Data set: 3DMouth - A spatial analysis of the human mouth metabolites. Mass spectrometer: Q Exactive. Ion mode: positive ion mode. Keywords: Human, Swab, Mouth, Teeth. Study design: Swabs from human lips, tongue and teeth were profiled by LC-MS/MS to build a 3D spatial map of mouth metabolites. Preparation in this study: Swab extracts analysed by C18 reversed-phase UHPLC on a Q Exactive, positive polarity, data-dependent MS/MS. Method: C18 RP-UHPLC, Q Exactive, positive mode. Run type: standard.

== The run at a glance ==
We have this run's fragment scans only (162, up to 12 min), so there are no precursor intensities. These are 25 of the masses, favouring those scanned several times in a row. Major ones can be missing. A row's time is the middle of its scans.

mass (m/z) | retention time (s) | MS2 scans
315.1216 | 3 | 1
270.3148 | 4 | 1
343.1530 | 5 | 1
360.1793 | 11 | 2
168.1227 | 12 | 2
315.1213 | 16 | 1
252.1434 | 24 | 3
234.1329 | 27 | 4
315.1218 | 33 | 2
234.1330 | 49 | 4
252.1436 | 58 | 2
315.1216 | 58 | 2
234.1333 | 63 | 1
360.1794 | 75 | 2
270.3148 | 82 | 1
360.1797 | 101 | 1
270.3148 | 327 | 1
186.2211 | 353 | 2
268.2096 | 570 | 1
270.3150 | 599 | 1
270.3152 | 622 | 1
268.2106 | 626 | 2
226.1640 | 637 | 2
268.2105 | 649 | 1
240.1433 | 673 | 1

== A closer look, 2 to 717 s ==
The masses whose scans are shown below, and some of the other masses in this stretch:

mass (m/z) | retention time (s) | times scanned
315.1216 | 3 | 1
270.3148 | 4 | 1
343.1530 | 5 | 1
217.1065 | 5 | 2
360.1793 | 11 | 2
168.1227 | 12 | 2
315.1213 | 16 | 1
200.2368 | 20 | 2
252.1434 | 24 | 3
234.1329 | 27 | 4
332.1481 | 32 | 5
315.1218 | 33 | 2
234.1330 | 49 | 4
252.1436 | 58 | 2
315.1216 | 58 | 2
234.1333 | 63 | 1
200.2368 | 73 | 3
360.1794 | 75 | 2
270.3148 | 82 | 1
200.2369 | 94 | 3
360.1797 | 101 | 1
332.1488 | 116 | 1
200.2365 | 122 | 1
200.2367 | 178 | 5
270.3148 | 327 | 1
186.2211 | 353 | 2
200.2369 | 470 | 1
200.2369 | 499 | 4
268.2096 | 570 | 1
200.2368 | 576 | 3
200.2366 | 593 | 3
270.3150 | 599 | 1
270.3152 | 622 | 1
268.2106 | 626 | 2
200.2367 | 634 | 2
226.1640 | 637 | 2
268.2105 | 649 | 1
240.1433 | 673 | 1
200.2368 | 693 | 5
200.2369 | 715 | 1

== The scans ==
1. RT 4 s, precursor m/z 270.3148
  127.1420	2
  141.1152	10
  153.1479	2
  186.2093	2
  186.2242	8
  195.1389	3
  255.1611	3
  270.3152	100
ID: Best ion formula, uncertain: C18H40N+.

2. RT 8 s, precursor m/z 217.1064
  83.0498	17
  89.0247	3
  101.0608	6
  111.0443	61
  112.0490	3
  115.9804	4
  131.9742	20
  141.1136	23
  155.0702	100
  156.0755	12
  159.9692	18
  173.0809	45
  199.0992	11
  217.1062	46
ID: Best ion formula, uncertain: C10H17O5+. This scan alone may not settle the call.
Peak formulas, by exact mass: 217.1062 C10H17O5+ precursor; 173.0809 C8H13O4+ (C2H4O lost); 155.0702 C8H11O3+ (C2H6O2 lost); 111.0443 C6H7O2+; 101.0608 C5H9O2+; 83.0498 C5H7O+

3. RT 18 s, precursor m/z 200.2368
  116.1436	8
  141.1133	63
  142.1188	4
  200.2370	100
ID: Best ion formula, uncertain: C13H30N+.

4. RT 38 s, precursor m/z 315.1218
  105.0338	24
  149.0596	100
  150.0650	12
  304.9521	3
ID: Likely Diethylene glycol dibenzoate, O=C(OCCOCCOC(=O)c1ccccc1)c1ccccc1 (C18H18O5, [M+H]+).
Chance of each structure for C18H18O5 [M+H]+: Diethylene glycol dibenzoate, O=C(OCCOCCOC(=O)c1ccccc1)c1ccccc1 0.84; not listed 0.16
Peak formulas, by exact mass: 149.0596 C9H9O2+ (*CCOC(=O)c1ccccc1); 105.0338 C7H5O+ benzoyl

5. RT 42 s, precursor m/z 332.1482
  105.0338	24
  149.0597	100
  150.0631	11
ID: Likely Diethylene glycol dibenzoate, O=C(OCCOCCOC(=O)c1ccccc1)c1ccccc1 or a close isomer (C18H18O5, [M+NH4]+). Class: Benzene and substituted derivatives.
Chance of each structure for C18H18O5 [M+NH4]+: Diethylene glycol dibenzoate, O=C(OCCOCCOC(=O)c1ccccc1)c1ccccc1 0.49; not listed 0.51
Peak formulas, by exact mass: 149.0597 C9H9O2+; 105.0338 C7H5O+

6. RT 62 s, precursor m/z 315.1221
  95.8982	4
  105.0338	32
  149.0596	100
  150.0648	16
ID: Likely Diethylene glycol dibenzoate, O=C(OCCOCCOC(=O)c1ccccc1)c1ccccc1 (C18H18O5, [M+H]+).
Chance of each structure for C18H18O5 [M+H]+: Diethylene glycol dibenzoate, O=C(OCCOCCOC(=O)c1ccccc1)c1ccccc1 0.84; not listed 0.16
Peak formulas, by exact mass: 149.0596 C9H9O2+ (*CCOC(=O)c1ccccc1); 105.0338 C7H5O+ benzoyl

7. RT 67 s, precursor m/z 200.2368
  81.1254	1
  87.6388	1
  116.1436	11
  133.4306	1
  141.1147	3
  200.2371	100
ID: Best ion formula, uncertain: C13H30N+. Class: Organonitrogen compounds.
Peak formulas, by exact mass: 200.2371 C13H30N+ precursor; 116.1436 C7H18N+ (C6H12 lost)

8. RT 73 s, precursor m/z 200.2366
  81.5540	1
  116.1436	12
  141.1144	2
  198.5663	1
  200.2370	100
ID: Best ion formula, uncertain: C13H30N+.
Peak formulas, by exact mass: 200.2370 C13H30N+ precursor; 116.1436 C7H18N+ (C6H12 lost)

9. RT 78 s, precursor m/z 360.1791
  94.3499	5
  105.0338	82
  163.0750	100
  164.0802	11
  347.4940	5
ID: Tentatively Di(propylene glycol) dibenzoate, CC(COCC(C)OC(=O)c1ccccc1)OC(=O)c1ccccc1 (C20H22O5, [M+NH4]+). Class: Benzene and substituted derivatives.
Chance of each structure for C20H22O5 [M+NH4]+: Di(propylene glycol) dibenzoate, CC(COCC(C)OC(=O)c1ccccc1)OC(=O)c1ccccc1 0.63; 2-(2-benzoyloxypropoxy)propyl benzoate, CC(COC(=O)c1ccccc1)OCC(C)OC(=O)c1ccccc1 0.14; 2-(1-benzoyloxypropan-2-yloxy)propyl benzoate, CC(COC(=O)c1ccccc1)OC(C)COC(=O)c1ccccc1 0.06; 3-(3-benzoyloxypropoxy)propyl benzoate, O=C(OCCCOCCCOC(=O)c1ccccc1)c1ccccc1 0.04; not listed 0.13
Peak formulas, by exact mass: 163.0750 C10H11O2+; 105.0338 C7H5O+

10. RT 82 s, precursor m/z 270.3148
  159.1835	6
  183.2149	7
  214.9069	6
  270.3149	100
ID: Best ion formula, uncertain: C18H40N+.

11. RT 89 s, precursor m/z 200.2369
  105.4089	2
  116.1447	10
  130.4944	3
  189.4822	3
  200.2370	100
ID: Composition C13H30N+; not identified further. This scan alone may not settle the call.
Peak formulas, by exact mass: 200.2370 C13H30N+ precursor; 116.1447 C7H18N+ (C6H12 lost)

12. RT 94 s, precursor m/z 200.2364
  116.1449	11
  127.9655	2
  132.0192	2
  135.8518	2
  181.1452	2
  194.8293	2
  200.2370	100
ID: Best ion formula, uncertain: C13H30N+.
Peak formulas, by exact mass: 200.2370 C13H30N+ precursor; 116.1449 C7H18N+ (C6H12 lost)

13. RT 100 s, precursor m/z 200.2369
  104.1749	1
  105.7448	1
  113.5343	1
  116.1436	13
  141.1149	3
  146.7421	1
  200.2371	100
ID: Best ion formula, uncertain: C13H30N+. Class: Organonitrogen compounds.
Peak formulas, by exact mass: 200.2371 C13H30N+ precursor; 116.1436 C7H18N+ (C6H12 lost)

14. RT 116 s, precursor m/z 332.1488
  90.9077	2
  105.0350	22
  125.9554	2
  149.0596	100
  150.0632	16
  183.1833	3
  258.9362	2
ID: Likely Diethylene glycol dibenzoate, O=C(OCCOCCOC(=O)c1ccccc1)c1ccccc1 or a close isomer (C18H18O5, [M+NH4]+). Class: Benzene and substituted derivatives.
Chance of each structure for C18H18O5 [M+NH4]+: Diethylene glycol dibenzoate, O=C(OCCOCCOC(=O)c1ccccc1)c1ccccc1 0.49; not listed 0.51
Peak formulas, by exact mass: 149.0596 C9H9O2+; 105.0350 C7H5O+

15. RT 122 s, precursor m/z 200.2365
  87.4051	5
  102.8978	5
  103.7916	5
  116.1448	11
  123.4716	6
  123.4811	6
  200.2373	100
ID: Composition C13H30N+; not identified further. This scan alone may not settle the call.

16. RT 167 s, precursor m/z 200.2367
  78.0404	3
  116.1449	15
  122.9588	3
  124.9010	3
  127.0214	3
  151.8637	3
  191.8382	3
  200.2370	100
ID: Best ion formula, uncertain: C13H30N+.

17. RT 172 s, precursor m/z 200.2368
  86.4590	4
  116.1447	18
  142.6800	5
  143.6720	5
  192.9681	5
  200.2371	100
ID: Composition C13H30N+; not identified further. This scan alone may not settle the call.

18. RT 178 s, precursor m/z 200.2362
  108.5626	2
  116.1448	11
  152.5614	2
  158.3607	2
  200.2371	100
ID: Composition C13H30N+; not identified further. This scan alone may not settle the call.
Peak formulas, by exact mass: 200.2371 C13H30N+ precursor; 116.1448 C7H18N+ (C6H12 lost)

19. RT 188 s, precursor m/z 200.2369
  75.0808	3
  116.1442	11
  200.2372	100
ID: Composition C13H30N+; not identified further. This scan alone may not settle the call.
Peak formulas, by exact mass: 200.2372 C13H30N+ precursor; 116.1442 C7H18N+ (C6H12 lost)

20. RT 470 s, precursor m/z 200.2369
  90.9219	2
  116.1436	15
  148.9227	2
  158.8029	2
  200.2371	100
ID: Composition C13H30N+; not identified further.
Peak formulas, by exact mass: 200.2371 C13H30N+ precursor; 116.1436 C7H18N+ (C6H12 lost)

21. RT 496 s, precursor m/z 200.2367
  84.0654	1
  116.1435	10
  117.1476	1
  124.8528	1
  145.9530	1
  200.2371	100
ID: Composition C13H30N+; not identified further. Class: Organonitrogen compounds.
Peak formulas, by exact mass: 200.2371 C13H30N+ precursor; 116.1435 C7H18N+ (C6H12 lost)

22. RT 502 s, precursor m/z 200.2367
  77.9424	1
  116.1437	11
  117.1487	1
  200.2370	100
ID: Composition C13H30N+; not identified further. Class: Organonitrogen compounds.
Peak formulas, by exact mass: 200.2370 C13H30N+ precursor; 116.1437 C7H18N+ (C6H12 lost)

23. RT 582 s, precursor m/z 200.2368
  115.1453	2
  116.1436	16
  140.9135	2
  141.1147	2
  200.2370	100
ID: Composition C13H30N+; not identified further. Class: Organonitrogen compounds.
Peak formulas, by exact mass: 200.2370 C13H30N+ precursor; 116.1436 C7H18N+ (C6H12 lost)

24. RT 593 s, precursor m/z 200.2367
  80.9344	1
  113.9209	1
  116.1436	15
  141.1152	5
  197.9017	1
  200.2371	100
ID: Composition C13H30N+; not identified further. Class: Organonitrogen compounds.
Peak formulas, by exact mass: 200.2371 C13H30N+ precursor; 116.1436 C7H18N+ (C6H12 lost)

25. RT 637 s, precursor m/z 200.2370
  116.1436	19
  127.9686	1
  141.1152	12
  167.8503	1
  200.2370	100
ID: Composition C13H30N+; not identified further.
Peak formulas, by exact mass: 200.2370 C13H30N+ precursor; 116.1436 C7H18N+ (C6H12 lost)

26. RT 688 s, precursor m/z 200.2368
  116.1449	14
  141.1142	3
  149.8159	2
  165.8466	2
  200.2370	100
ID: Composition C13H30N+; not identified further. Class: Organonitrogen compounds.
Peak formulas, by exact mass: 200.2370 C13H30N+ precursor; 116.1449 C7H18N+ (C6H12 lost)

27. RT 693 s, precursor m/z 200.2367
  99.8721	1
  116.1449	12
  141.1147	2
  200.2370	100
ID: Composition C13H30N+; not identified further. Class: Organonitrogen compounds.
Peak formulas, by exact mass: 200.2370 C13H30N+ precursor; 116.1449 C7H18N+ (C6H12 lost)

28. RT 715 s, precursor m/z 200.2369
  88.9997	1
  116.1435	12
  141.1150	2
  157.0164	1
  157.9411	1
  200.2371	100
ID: Composition C13H30N+; not identified further.
Peak formulas, by exact mass: 200.2371 C13H30N+ precursor; 116.1435 C7H18N+ (C6H12 lost)

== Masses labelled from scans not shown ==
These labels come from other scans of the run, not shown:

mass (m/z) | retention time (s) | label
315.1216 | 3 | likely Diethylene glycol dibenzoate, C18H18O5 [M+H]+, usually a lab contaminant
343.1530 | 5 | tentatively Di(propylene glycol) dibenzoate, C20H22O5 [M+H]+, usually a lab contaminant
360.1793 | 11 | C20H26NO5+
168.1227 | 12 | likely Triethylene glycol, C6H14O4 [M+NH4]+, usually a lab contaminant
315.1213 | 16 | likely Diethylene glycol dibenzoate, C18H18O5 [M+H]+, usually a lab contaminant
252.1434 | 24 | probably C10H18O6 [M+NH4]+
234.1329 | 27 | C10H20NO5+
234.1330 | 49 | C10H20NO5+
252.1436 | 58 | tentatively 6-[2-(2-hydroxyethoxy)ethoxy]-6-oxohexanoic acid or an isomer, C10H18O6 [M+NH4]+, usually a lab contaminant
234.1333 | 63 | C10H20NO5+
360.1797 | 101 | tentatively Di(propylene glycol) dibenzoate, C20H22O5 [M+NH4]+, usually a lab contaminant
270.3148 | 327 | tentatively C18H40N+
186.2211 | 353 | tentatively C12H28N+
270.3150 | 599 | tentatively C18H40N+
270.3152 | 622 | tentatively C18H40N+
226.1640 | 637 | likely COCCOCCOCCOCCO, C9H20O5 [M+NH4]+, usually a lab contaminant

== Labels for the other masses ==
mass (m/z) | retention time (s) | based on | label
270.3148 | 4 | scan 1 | tentatively C18H40N+
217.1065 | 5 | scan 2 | tentatively C10H17O5+
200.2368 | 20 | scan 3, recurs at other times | tentatively C13H30N+ (perhaps background, or a peak's tail)
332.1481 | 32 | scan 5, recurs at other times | likely Diethylene glycol dibenzoate or an isomer, C18H18O5 [M+NH4]+, usually a lab contaminant (perhaps background, or a peak's tail)
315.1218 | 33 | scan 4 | likely Diethylene glycol dibenzoate, C18H18O5 [M+H]+, usually a lab contaminant
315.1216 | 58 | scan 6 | likely Diethylene glycol dibenzoate, C18H18O5 [M+H]+, usually a lab contaminant
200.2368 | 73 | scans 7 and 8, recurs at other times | tentatively C13H30N+ (perhaps background, or a peak's tail)
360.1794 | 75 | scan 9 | tentatively Di(propylene glycol) dibenzoate, C20H22O5 [M+NH4]+, usually a lab contaminant
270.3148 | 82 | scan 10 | tentatively C18H40N+
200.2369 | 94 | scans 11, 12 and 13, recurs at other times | probably C13H30N+ (perhaps background, or a peak's tail)
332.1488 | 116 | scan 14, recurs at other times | likely Diethylene glycol dibenzoate or an isomer, C18H18O5 [M+NH4]+, usually a lab contaminant (perhaps background, or a peak's tail)
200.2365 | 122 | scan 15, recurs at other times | probably C13H30N+ (perhaps background, or a peak's tail)
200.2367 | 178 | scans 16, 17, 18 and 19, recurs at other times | tentatively C13H30N+ (perhaps background, or a peak's tail)
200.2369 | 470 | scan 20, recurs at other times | C13H30N+ (perhaps background, or a peak's tail)
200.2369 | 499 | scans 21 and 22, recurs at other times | C13H30N+ (perhaps background, or a peak's tail)
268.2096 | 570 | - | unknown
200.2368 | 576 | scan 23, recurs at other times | C13H30N+ (perhaps background, or a peak's tail)
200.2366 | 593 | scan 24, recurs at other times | C13H30N+ (perhaps background, or a peak's tail)
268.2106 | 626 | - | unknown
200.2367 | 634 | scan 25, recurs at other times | C13H30N+ (perhaps background, or a peak's tail)
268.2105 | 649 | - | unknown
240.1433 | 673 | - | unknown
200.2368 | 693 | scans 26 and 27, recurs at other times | C13H30N+ (perhaps background, or a peak's tail)
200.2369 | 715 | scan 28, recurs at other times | C13H30N+ (perhaps background, or a peak's tail)